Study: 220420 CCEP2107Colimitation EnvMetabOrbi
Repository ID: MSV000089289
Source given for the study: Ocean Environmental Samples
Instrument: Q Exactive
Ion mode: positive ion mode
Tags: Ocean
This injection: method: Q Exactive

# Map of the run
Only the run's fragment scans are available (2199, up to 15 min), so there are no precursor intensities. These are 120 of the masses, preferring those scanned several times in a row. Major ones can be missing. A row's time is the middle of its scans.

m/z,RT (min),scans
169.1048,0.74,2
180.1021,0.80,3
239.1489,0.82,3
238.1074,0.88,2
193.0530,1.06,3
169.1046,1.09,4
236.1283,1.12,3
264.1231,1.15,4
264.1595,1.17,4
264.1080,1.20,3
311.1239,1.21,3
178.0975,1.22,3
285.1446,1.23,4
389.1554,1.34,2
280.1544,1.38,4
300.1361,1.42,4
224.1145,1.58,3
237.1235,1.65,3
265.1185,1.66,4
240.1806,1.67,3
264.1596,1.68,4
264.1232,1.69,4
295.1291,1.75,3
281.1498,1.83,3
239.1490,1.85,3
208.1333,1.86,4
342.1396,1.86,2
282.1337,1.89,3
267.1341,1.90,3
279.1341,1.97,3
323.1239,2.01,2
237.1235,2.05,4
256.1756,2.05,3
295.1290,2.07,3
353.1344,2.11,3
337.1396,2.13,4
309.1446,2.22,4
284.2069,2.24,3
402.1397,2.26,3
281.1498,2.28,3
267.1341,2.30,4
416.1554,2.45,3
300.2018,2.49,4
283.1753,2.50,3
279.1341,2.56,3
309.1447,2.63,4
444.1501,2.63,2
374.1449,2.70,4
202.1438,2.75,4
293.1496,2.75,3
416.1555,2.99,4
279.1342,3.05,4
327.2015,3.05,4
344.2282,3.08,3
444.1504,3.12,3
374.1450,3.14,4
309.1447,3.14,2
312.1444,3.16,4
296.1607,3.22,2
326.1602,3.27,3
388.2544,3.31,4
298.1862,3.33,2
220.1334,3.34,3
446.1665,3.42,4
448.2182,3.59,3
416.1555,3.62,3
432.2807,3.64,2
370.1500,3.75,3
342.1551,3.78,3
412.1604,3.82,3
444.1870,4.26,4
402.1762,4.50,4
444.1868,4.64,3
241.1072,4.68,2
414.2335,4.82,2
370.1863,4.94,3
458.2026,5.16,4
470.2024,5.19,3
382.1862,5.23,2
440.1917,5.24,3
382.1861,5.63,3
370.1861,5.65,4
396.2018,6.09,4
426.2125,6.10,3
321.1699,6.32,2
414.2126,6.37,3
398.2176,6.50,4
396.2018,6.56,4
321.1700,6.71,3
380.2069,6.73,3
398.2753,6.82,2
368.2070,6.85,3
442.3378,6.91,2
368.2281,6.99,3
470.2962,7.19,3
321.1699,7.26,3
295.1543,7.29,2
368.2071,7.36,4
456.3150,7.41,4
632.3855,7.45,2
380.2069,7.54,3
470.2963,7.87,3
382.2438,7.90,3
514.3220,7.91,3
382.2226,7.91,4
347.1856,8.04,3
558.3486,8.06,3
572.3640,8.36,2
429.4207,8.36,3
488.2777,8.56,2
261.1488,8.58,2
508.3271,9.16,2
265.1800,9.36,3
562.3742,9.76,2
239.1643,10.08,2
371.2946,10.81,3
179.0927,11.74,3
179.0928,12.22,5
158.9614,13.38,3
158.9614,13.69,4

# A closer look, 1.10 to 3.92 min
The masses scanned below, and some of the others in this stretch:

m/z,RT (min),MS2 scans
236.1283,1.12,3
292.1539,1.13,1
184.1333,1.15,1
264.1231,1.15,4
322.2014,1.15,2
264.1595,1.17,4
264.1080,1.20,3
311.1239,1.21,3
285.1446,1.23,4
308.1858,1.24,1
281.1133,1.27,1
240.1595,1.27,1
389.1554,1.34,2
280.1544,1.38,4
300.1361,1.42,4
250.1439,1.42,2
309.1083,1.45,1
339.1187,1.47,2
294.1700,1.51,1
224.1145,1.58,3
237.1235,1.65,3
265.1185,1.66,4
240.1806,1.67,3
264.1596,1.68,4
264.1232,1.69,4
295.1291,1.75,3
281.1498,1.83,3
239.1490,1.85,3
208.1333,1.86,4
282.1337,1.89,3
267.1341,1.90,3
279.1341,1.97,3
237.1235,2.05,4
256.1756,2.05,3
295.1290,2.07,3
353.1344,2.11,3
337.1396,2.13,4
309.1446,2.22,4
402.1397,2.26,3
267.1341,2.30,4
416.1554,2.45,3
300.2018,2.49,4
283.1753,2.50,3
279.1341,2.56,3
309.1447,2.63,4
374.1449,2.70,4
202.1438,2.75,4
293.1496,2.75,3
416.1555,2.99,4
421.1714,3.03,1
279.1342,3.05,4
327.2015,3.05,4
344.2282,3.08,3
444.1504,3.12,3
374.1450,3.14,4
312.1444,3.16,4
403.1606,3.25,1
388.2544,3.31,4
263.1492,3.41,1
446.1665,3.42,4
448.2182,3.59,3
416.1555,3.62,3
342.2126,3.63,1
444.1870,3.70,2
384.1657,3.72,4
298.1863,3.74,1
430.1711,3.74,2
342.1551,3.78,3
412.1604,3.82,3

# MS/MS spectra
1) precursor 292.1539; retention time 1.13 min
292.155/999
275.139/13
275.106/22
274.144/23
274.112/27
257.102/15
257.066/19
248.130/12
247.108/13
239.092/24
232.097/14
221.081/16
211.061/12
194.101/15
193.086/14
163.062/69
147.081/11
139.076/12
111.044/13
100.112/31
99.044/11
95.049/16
Composition C16H22NO4+; not identified further. A better scan would help confirm this. Estimated probability 0.92.
Fragment ions:
  95.049 C6H7O+
  99.044 C5H7O2+
  100.112 C6H14N+
  111.044 C6H7O2+
  139.076 C8H11O2+
  147.081 C10H11O+
  193.086 C11H13O3+ (C5H9NO lost)
  221.081 C12H13O4+ (C4H9N lost)
  232.097 C13H14NO3+ (C3H8O lost)
  274.144 C16H20NO3+ (H2O lost)
  292.155 C16H22NO4+ (precursor)

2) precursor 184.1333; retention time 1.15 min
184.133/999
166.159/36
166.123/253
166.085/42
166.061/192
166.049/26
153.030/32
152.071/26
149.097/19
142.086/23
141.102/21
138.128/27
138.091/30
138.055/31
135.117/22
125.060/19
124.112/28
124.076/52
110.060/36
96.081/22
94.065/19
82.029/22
Likely formula C10H17NO2 ([M+H]+, ion C10H18NO2+). Estimated probability 0.87.
Fragment ions:
  82.029 C4H4NO+
  94.065 C6H8N+ (C4H10O2 lost)
  96.081 C6H10N+ (C4H8O2 lost)
  110.060 C6H8NO+ (C4H10O lost)
  124.076 C7H10NO+ (C3H8O lost)
  124.112 C8H14N+ (C2H4O2 lost)
  125.060 C7H9O2+ (C3H9N lost)
  138.091 C8H12NO+ (C2H6O lost)
  138.128 C9H16N+ (CH2O2 lost)
  142.086 C7H12NO2+ (C3H6 lost)
  149.097 C10H13O+ (H2O + NH3 lost)
  166.123 C10H16NO+ (H2O lost)
  184.133 C10H18NO2+ (precursor)

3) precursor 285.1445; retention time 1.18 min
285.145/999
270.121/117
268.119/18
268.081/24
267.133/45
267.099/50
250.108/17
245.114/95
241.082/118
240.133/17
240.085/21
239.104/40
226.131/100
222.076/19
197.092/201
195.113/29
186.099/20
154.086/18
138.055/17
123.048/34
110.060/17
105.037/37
Likely formula C13H20N2O5 ([M+H]+, ion C13H21N2O5+). Estimated probability 0.85.
Structure candidates for C13H20N2O5 [M+H]+, most likely first:
  Palythene, CC=CNC1=C(OC)C(=NCC(=O)O)CC(O)(CO)C1 (0.47)
  other (0.53)
Fragment ions:
  110.060 C6H8NO+
  138.055 C7H8NO2+
  154.086 C8H12NO2+
  195.113 C10H15N2O2+ (C3H6O3 lost)
  197.092 C9H13N2O3+ (C4H8O2 lost)
  222.076 C11H12NO4+
  226.131 C11H18N2O3+•
  239.104 C11H15N2O4+ (C2H6O lost)
  241.082 C10H13N2O5+ (C3H8 lost)
  245.114 C10H17N2O5+ (C3H4 lost)
  250.108 C13H16NO4+ (H2O + NH3 lost)
  267.133 C13H19N2O4+ (H2O lost)
  270.121 C12H18N2O5+•
  285.145 C13H21N2O5+ (precursor)

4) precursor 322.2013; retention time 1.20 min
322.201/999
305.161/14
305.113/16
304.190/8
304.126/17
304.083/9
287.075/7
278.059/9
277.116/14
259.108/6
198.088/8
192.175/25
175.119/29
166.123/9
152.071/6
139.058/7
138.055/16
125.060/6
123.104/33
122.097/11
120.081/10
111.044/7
Best ion formula, uncertain: C18H28NO4+. A better scan would help confirm this. Estimated probability 0.87.
Fragment ions:
  111.044 C6H7O2+
  120.081 C8H10N+
  122.097 C8H12N+
  125.060 C7H9O2+
  138.055 C7H8NO2+
  152.071 C8H10NO2+
  166.123 C10H16NO+
  192.175 C13H22N+
  198.088 C10H14O4+•
  322.201 C18H28NO4+ (precursor)

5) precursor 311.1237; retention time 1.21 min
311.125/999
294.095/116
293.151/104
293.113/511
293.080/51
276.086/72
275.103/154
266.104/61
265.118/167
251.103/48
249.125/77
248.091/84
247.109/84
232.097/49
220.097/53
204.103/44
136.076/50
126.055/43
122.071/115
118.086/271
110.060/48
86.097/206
Likely formula C14H18N2O6 ([M+H]+, ion C14H19N2O6+). Estimated probability 0.84. Class: Carboxylic acids and derivatives.
Fragment ions:
  86.097 C5H12N+
  110.060 C6H8NO+
  118.086 C5H12NO2+
  126.055 C6H8NO2+
  136.076 C8H10NO+
  204.103 C12H14NO2+
  220.097 C12H14NO3+ (C2H5NO3 lost)
  232.097 C13H14NO3+ (CH5NO3 lost)
  248.091 C13H14NO4+ (CH5NO2 lost)
  251.103 C12H15N2O4+ (C2H4O2 lost)
  265.118 C13H17N2O4+ (CH2O2 lost)
  275.103 C14H15N2O4+ (2 H2O lost)
  276.086 C14H14NO5+ (H2O + NH3 lost)
  293.113 C14H17N2O5+ (H2O lost)
  311.125 C14H19N2O6+ (precursor)

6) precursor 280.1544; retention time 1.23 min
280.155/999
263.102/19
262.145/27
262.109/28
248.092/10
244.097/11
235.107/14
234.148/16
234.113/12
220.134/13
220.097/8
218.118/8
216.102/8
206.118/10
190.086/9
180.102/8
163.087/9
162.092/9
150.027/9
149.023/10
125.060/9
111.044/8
Composition C15H22NO4+; not identified further. A better scan would help confirm this. Estimated probability 0.95.
Fragment ions:
  111.044 C6H7O2+
  125.060 C7H9O2+
  149.023 C8H5O3+
  162.092 C10H12NO+
  180.102 C10H14NO2+
  190.086 C11H12NO2+ (C4H10O2 lost)
  206.118 C12H16NO2+ (C3H6O2 lost)
  216.102 C13H14NO2+
  218.118 C13H16NO2+ (C2H6O2 lost)
  220.097 C12H14NO3+ (C3H8O lost)
  220.134 C13H18NO2+ (C2H4O2 lost)
  234.113 C13H16NO3+ (C2H6O lost)
  280.155 C15H22NO4+ (precursor)

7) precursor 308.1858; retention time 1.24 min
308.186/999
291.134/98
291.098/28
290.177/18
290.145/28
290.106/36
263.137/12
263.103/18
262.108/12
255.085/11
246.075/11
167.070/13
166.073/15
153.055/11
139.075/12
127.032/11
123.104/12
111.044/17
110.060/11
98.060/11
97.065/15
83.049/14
Best ion formula, uncertain: C17H26NO4+.

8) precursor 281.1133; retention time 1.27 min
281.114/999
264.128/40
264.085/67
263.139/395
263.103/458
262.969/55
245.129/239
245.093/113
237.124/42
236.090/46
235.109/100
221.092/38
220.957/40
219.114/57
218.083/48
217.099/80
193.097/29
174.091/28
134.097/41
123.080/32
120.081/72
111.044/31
Composition C13H17N2O5+; not identified further. A better scan would help confirm this.

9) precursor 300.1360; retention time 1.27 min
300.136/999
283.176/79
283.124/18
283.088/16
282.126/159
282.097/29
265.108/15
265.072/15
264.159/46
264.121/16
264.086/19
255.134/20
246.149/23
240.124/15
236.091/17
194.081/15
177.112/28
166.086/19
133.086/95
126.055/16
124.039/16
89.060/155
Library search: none. Candidate ion formulas, none certain: C14H23NO4P+ 0.91. If right, neutral C14H22NO4P, [M+H]+. Mass differences fit H2O to 282.126. Fragments with one fitting formula: 133.086 C6H13O3+, 126.055 C6H8NO2+, 124.039 C6H6NO2+, 89.060 C4H9O2+. Possible markers: 133.086 (polyethylene glycol unit), 89.060 (polyethylene glycol unit).

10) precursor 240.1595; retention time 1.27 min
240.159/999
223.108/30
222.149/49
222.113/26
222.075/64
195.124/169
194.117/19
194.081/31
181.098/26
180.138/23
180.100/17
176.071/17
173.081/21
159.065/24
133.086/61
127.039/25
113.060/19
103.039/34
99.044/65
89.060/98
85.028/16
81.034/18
Best ion formula, uncertain: C13H22NO3+. A better scan would help confirm this. Estimated probability 0.80.
Fragment ions:
  81.034 C5H5O+
  85.028 C4H5O2+
  99.044 C5H7O2+
  103.039 C4H7O3+
  113.060 C6H9O2+
  127.039 C6H7O3+
  180.138 C11H18NO+ (C2H4O2 lost)
  194.117 C11H16NO2+ (C2H6O lost)
  222.149 C13H20NO2+ (H2O lost)
  240.159 C13H22NO3+ (precursor)

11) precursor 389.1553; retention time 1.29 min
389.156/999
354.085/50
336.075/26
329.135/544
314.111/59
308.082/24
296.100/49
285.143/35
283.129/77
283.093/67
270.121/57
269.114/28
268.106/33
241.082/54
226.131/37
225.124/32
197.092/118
Likely formula C16H24N2O9 ([M+H]+, ion C16H25N2O9+). Estimated probability 0.77.
Fragment ions:
  197.092 C9H13N2O3+
  225.124 C11H17N2O3+
  241.082 C10H13N2O5+
  269.114 C12H17N2O5+
  270.121 C12H18N2O5+•
  283.093 C12H15N2O6+
  283.129 C13H19N2O5+
  314.111 C13H18N2O7+•
  329.135 C14H21N2O7+ (C2H4O2 lost)
  389.156 C16H25N2O9+ (precursor)

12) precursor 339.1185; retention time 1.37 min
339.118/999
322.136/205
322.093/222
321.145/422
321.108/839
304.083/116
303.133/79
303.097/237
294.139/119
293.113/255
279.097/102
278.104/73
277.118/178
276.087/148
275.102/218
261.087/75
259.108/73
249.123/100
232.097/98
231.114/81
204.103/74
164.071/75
Likely formula C15H18N2O7 ([M+H]+, ion C15H19N2O7+). Estimated probability 0.86.
Fragment ions:
  164.071 C9H10NO2+
  204.103 C12H14NO2+
  231.114 C13H15N2O2+
  232.097 C13H14NO3+
  249.123 C13H17N2O3+ (C2H2O4 lost)
  259.108 C14H15N2O3+ (CH4O4 lost)
  261.087 C13H13N2O4+ (C2H6O3 lost)
  276.087 C14H14NO5+ (CH5NO2 lost)
  277.118 C14H17N2O4+ (CH2O3 lost)
  279.097 C13H15N2O5+ (C2H4O2 lost)
  293.113 C14H17N2O5+ (CH2O2 lost)
  303.097 C15H15N2O5+ (2 H2O lost)
  304.083 C15H14NO6+ (H2O + NH3 lost)
  321.108 C15H17N2O6+ (H2O lost)
  322.093 C15H16NO7+ (NH3 lost)
  339.118 C15H19N2O7+ (precursor)

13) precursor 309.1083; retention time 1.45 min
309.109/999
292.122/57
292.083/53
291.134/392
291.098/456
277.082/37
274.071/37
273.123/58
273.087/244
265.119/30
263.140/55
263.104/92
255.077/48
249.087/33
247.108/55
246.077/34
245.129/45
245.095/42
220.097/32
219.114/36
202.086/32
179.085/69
Likely formula C14H16N2O6 ([M+H]+, ion C14H17N2O6+). Estimated probability 0.87.
Fragment ions:
  202.086 C12H12NO2+
  219.114 C12H15N2O2+ (C2H2O4 lost)
  220.097 C12H14NO3+ (C2H3NO3 lost)
  246.077 C13H12NO4+ (CH5NO2 lost)
  247.108 C13H15N2O3+ (CH2O3 lost)
  249.087 C12H13N2O4+ (C2H4O2 lost)
  255.077 C14H11N2O3+ (3 H2O lost)
  265.119 C13H17N2O4+ (CO2 lost)
  273.087 C14H13N2O4+ (2 H2O lost)
  274.071 C14H12NO5+ (H2O + NH3 lost)
  277.082 C13H13N2O5+ (CH4O lost)
  291.098 C14H15N2O5+ (H2O lost)
  309.109 C14H17N2O6+ (precursor)

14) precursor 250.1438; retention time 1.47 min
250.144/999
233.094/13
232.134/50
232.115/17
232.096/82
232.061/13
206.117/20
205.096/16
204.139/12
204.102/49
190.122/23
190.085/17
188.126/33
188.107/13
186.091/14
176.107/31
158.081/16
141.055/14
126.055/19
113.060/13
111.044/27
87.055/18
Composition C14H20NO3+; not identified further. Estimated probability 1.00.
Fragment ions:
  111.044 C6H7O2+
  113.060 C6H9O2+
  126.055 C6H8NO2+
  141.055 C7H9O3+
  158.081 C7H12NO3+ (C7H8 lost)
  176.107 C11H14NO+ (C3H6O2 lost)
  186.091 C12H12NO+
  188.107 C12H14NO+ (C2H6O2 lost)
  190.122 C12H16NO+ (C2H4O2 lost)
  204.102 C12H14NO2+ (C2H6O lost)
  204.139 C13H18NO+ (CH2O2 lost)
  206.117 C12H16NO2+ (C2H4O lost)
  232.134 C14H18NO2+ (H2O lost)
  250.144 C14H20NO3+ (precursor)

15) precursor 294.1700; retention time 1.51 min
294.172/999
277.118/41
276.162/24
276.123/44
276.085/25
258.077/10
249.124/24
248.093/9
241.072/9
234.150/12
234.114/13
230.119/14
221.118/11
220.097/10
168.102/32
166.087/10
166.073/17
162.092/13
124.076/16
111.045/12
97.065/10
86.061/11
Best ion formula, uncertain: C16H24NO4+.

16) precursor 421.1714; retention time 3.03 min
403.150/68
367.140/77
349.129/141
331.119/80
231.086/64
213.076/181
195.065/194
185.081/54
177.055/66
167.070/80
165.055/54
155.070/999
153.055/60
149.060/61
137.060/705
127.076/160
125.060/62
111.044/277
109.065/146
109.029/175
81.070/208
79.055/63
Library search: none. Candidate ion formulas, none certain: C18H29O11+ 0.54. If right, neutral C18H28O11, [M+H]+. Assuming C18H29O11+: assigned ions: 367.140 C18H23O8+, 349.129 C18H21O7+, 331.119 C18H19O6+, 231.086 C10H15O6+, 213.076 C10H13O5+, 195.065 C10H11O4+, 185.081 C9H13O4+, 177.055 C10H9O3+, 167.070 C9H11O3+, 165.055 C9H9O3+, 155.070 C8H11O3+, 153.055 C8H9O3+, 149.060 C9H9O2+, 137.060 C8H9O2+, 127.076 C7H11O2+, 125.060 C7H9O2+, 111.044 C6H7O2+, 109.065 C7H9O+, 109.029 C6H5O2+, 81.070 C6H9+, 79.055 C6H7+.

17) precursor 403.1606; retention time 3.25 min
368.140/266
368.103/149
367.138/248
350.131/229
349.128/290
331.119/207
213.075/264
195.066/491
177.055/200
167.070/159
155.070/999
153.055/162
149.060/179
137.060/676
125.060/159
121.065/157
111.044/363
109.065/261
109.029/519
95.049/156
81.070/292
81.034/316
Likely formula C18H26O10 ([M+H]+, ion C18H27O10+). Estimated probability 0.84.
Fragment ions:
  81.034 C5H5O+
  81.070 C6H9+
  95.049 C6H7O+
  109.029 C6H5O2+
  109.065 C7H9O+
  111.044 C6H7O2+
  121.065 C8H9O+
  125.060 C7H9O2+
  137.060 C8H9O2+
  149.060 C9H9O2+
  153.055 C8H9O3+
  155.070 C8H11O3+
  167.070 C9H11O3+
  177.055 C10H9O3+
  195.066 C10H11O4+
  213.075 C10H13O5+
  331.119 C18H19O6+
  349.128 C18H21O7+ (3 H2O lost)
  367.138 C18H23O8+ (2 H2O lost)

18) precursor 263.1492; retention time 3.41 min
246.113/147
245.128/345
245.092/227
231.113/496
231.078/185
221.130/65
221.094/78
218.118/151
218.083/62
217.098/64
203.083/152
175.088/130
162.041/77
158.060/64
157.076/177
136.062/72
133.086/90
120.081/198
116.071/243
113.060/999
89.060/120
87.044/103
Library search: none. No formula scored well. Fragments with one fitting formula: 157.076 C10H9N2+, 133.086 C6H13O3+, 120.081 C8H10N+, 116.071 C5H10NO2+, 113.060 C6H9O2+, 89.060 C4H9O2+, 87.044 C4H7O2+. Possible markers: 120.081 (phenylalanine immonium).

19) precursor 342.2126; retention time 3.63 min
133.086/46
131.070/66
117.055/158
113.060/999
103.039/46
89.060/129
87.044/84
Likely formula C14H28O8 ([M+NH4]+, ion C14H32NO8+). Estimated probability 0.97.
Fragment ions:
  87.044 C4H7O2+
  89.060 C4H9O2+
  103.039 C4H7O3+
  113.060 C6H9O2+
  117.055 C5H9O3+
  131.070 C6H11O3+
  133.086 C6H13O3+

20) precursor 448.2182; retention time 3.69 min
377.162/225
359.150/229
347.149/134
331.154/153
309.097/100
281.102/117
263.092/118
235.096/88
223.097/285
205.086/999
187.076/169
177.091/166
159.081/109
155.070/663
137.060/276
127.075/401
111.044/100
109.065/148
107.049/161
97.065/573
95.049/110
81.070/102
Likely formula C20H30O10 ([M+NH4]+, ion C20H34NO10+). Estimated probability 0.97.
Fragment ions:
  81.070 C6H9+
  95.049 C6H7O+
  97.065 C6H9O+
  107.049 C7H7O+
  109.065 C7H9O+
  111.044 C6H7O2+
  127.075 C7H11O2+
  137.060 C8H9O2+
  155.070 C8H11O3+
  159.081 C11H11O+
  177.091 C11H13O2+
  187.076 C12H11O2+
  205.086 C12H13O3+
  223.097 C12H15O4+
  235.096 C13H15O4+
  331.154 C19H23O5+
  347.149 C19H23O6+
  359.150 C20H23O6+

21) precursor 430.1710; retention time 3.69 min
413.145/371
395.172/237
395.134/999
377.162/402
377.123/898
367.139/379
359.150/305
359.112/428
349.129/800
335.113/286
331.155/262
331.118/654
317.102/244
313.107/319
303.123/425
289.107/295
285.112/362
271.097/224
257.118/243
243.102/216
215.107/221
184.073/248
Composition C19H28NO10+; not identified further. Estimated probability 1.00.
Fragment ions:
  215.107 C14H15O2+
  257.118 C16H17O3+
  271.097 C16H15O4+
  285.112 C17H17O4+
  289.107 C16H17O5+
  303.123 C17H19O5+
  313.107 C18H17O5+
  317.102 C17H17O6+
  331.118 C18H19O6+
  335.113 C17H19O7+
  349.129 C18H21O7+
  359.112 C19H19O7+
  367.139 C18H23O8+ (CH5NO2 lost)
  377.123 C19H21O8+ (2 H2O + NH3 lost)
  395.134 C19H23O9+ (H2O + NH3 lost)
  413.145 C19H25O10+ (NH3 lost)

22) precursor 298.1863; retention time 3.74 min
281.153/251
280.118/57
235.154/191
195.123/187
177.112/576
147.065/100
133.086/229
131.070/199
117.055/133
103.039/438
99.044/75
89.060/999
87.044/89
Likely formula C12H24O7 ([M+NH4]+, ion C12H28NO7+). Estimated probability 0.99.
Fragment ions:
  87.044 C4H7O2+
  89.060 C4H9O2+
  99.044 C5H7O2+
  103.039 C4H7O3+
  117.055 C5H9O3+
  131.070 C6H11O3+
  133.086 C6H13O3+
  147.065 C6H11O4+
  177.112 C8H17O4+
  195.123 C8H19O5+
  235.154 C11H23O5+ (CH5NO2 lost)

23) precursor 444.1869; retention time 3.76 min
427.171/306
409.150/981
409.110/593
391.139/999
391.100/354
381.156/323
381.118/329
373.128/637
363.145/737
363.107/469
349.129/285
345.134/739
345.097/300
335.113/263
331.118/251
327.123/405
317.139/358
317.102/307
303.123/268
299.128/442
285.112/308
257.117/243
Likely formula C20H26O10 ([M+NH4]+, ion C20H30NO10+). Estimated probability 0.99.
Fragment ions:
  285.112 C17H17O4+
  299.128 C18H19O4+
  303.123 C17H19O5+
  317.102 C17H17O6+
  317.139 C18H21O5+
  327.123 C19H19O5+
  331.118 C18H19O6+
  335.113 C17H19O7+
  345.097 C18H17O7+
  345.134 C19H21O6+
  349.129 C18H21O7+
  363.107 C18H19O8+
  363.145 C19H23O7+
  373.128 C20H21O7+
  381.118 C18H21O9+
  381.156 C19H25O8+ (CH5NO2 lost)
  391.139 C20H23O8+ (2 H2O + NH3 lost)
  409.150 C20H25O9+ (H2O + NH3 lost)

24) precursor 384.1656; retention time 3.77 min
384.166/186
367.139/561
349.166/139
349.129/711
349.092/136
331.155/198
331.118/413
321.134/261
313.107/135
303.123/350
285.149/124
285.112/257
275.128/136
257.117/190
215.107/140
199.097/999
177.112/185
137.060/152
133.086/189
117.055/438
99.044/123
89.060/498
Composition C18H26NO8+; not identified further. Estimated probability 1.00.
Fragment ions:
  89.060 C4H9O2+
  99.044 C5H7O2+
  117.055 C5H9O3+
  133.086 C6H13O3+
  137.060 C8H9O2+
  177.112 C8H17O4+
  199.097 C10H15O4+
  215.107 C14H15O2+
  257.117 C16H17O3+
  275.128 C16H19O4+
  285.112 C17H17O4+
  303.123 C17H19O5+
  313.107 C18H17O5+
  321.134 C17H21O6+ (CH5NO2 lost)
  331.118 C18H19O6+ (2 H2O + NH3 lost)
  349.129 C18H21O7+ (H2O + NH3 lost)
  367.139 C18H23O8+ (NH3 lost)
  384.166 C18H26NO8+ (precursor)

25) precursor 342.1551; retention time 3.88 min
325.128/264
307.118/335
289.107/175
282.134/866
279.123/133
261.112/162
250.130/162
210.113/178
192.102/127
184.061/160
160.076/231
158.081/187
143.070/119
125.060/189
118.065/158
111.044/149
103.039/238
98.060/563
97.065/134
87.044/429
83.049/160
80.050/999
Composition C16H24NO7+; not identified further. Estimated probability 0.99.
Fragment ions:
  80.050 C5H6N+
  83.049 C5H7O+
  87.044 C4H7O2+
  97.065 C6H9O+
  98.060 C5H8NO+
  103.039 C4H7O3+
  111.044 C6H7O2+
  118.065 C8H8N+
  125.060 C7H9O2+
  143.070 C7H11O3+
  158.081 C7H12NO3+
  160.076 C10H10NO+
  184.061 C8H10NO4+
  192.102 C11H14NO2+
  210.113 C11H16NO3+
  261.112 C15H17O4+
  279.123 C15H19O5+ (CH5NO2 lost)
  282.134 C14H20NO5+ (C2H4O2 lost)
  289.107 C16H17O5+ (2 H2O + NH3 lost)
  307.118 C16H19O6+ (H2O + NH3 lost)
  325.128 C16H21O7+ (NH3 lost)

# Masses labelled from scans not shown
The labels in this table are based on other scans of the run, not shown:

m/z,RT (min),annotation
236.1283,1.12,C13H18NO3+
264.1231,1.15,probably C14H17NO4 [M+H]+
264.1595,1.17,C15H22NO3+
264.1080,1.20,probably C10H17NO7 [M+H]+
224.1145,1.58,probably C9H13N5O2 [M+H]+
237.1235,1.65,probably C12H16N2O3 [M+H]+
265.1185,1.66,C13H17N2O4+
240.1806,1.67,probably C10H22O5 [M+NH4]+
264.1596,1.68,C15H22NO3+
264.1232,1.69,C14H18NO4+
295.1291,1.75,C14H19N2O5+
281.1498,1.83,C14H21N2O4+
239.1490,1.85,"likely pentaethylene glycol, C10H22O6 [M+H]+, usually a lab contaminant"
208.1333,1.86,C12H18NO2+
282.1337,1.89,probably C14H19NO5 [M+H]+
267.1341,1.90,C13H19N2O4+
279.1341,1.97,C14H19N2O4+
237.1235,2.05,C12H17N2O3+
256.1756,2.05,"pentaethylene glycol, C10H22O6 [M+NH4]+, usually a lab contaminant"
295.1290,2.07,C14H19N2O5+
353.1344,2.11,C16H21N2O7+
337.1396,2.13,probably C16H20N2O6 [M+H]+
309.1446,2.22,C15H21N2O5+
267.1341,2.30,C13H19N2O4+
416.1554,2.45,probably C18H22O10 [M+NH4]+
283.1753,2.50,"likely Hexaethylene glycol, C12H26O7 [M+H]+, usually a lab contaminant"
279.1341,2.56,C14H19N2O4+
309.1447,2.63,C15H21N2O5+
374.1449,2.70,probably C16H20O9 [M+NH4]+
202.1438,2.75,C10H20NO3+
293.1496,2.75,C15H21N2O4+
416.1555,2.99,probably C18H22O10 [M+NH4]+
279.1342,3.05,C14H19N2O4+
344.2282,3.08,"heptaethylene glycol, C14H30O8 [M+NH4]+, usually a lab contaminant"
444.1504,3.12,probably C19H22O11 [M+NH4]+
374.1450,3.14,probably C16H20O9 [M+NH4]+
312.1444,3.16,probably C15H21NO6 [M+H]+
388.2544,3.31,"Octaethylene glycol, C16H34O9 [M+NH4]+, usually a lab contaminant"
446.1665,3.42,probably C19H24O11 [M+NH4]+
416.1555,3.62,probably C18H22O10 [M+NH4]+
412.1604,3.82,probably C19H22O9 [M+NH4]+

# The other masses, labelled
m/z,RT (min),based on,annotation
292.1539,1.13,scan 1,probably C16H22NO4+
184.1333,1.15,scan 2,probably C10H17NO2 [M+H]+
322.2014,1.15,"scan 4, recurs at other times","tentatively C18H28NO4+ (perhaps background, or a peak's tail)"
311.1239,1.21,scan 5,probably C14H18N2O6 [M+H]+
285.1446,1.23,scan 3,probably C13H20N2O5 [M+H]+
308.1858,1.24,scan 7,tentatively C17H26NO4+
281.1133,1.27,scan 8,probably C13H17N2O5+
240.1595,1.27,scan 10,tentatively C13H22NO3+
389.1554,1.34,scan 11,probably C16H24N2O9 [M+H]+
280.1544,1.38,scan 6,probably C15H22NO4+
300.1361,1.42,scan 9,no label
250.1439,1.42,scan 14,C14H20NO3+
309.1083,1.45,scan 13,probably C14H16N2O6 [M+H]+
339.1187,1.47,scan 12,probably C15H18N2O7 [M+H]+
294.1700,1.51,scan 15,tentatively C16H24NO4+
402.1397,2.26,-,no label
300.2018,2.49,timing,"probably [M+NH4]+ of the molecule that gives 283.1753 (likely Hexaethylene glycol), usually a lab contaminant"
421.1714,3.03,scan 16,no label
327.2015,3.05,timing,"probably [M+H]+ of the molecule that gives 344.2282 (heptaethylene glycol), usually a lab contaminant"
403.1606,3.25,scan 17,probably C18H26O10 [M+H]+
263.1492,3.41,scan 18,no label
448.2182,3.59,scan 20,probably C20H30O10 [M+NH4]+
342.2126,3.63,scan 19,"probably C14H28O8 [M+NH4]+, in a PEG-type series, so probably a contaminant"
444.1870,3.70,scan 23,probably C20H26O10 [M+NH4]+
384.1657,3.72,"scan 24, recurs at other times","C18H26NO8+ (perhaps background, or a peak's tail)"
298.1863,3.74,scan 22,"probably C12H24O7 [M+NH4]+, in a PEG-type series, so probably a contaminant"
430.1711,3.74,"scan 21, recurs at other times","C19H28NO10+ (perhaps background, or a peak's tail)"
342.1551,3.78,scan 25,C16H24NO7+

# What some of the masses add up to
- At 2.50 min, 2 masses probably come from one molecule, likely Hexaethylene glycol (C12H26O7), usually a lab contaminant: 283.1753 [M+H]+ and 300.2018 [M+NH4]+.
- At 3.08 min, 2 masses probably come from one molecule, heptaethylene glycol (C14H30O8), usually a lab contaminant: 344.2282 [M+NH4]+ and 327.2015 [M+H]+.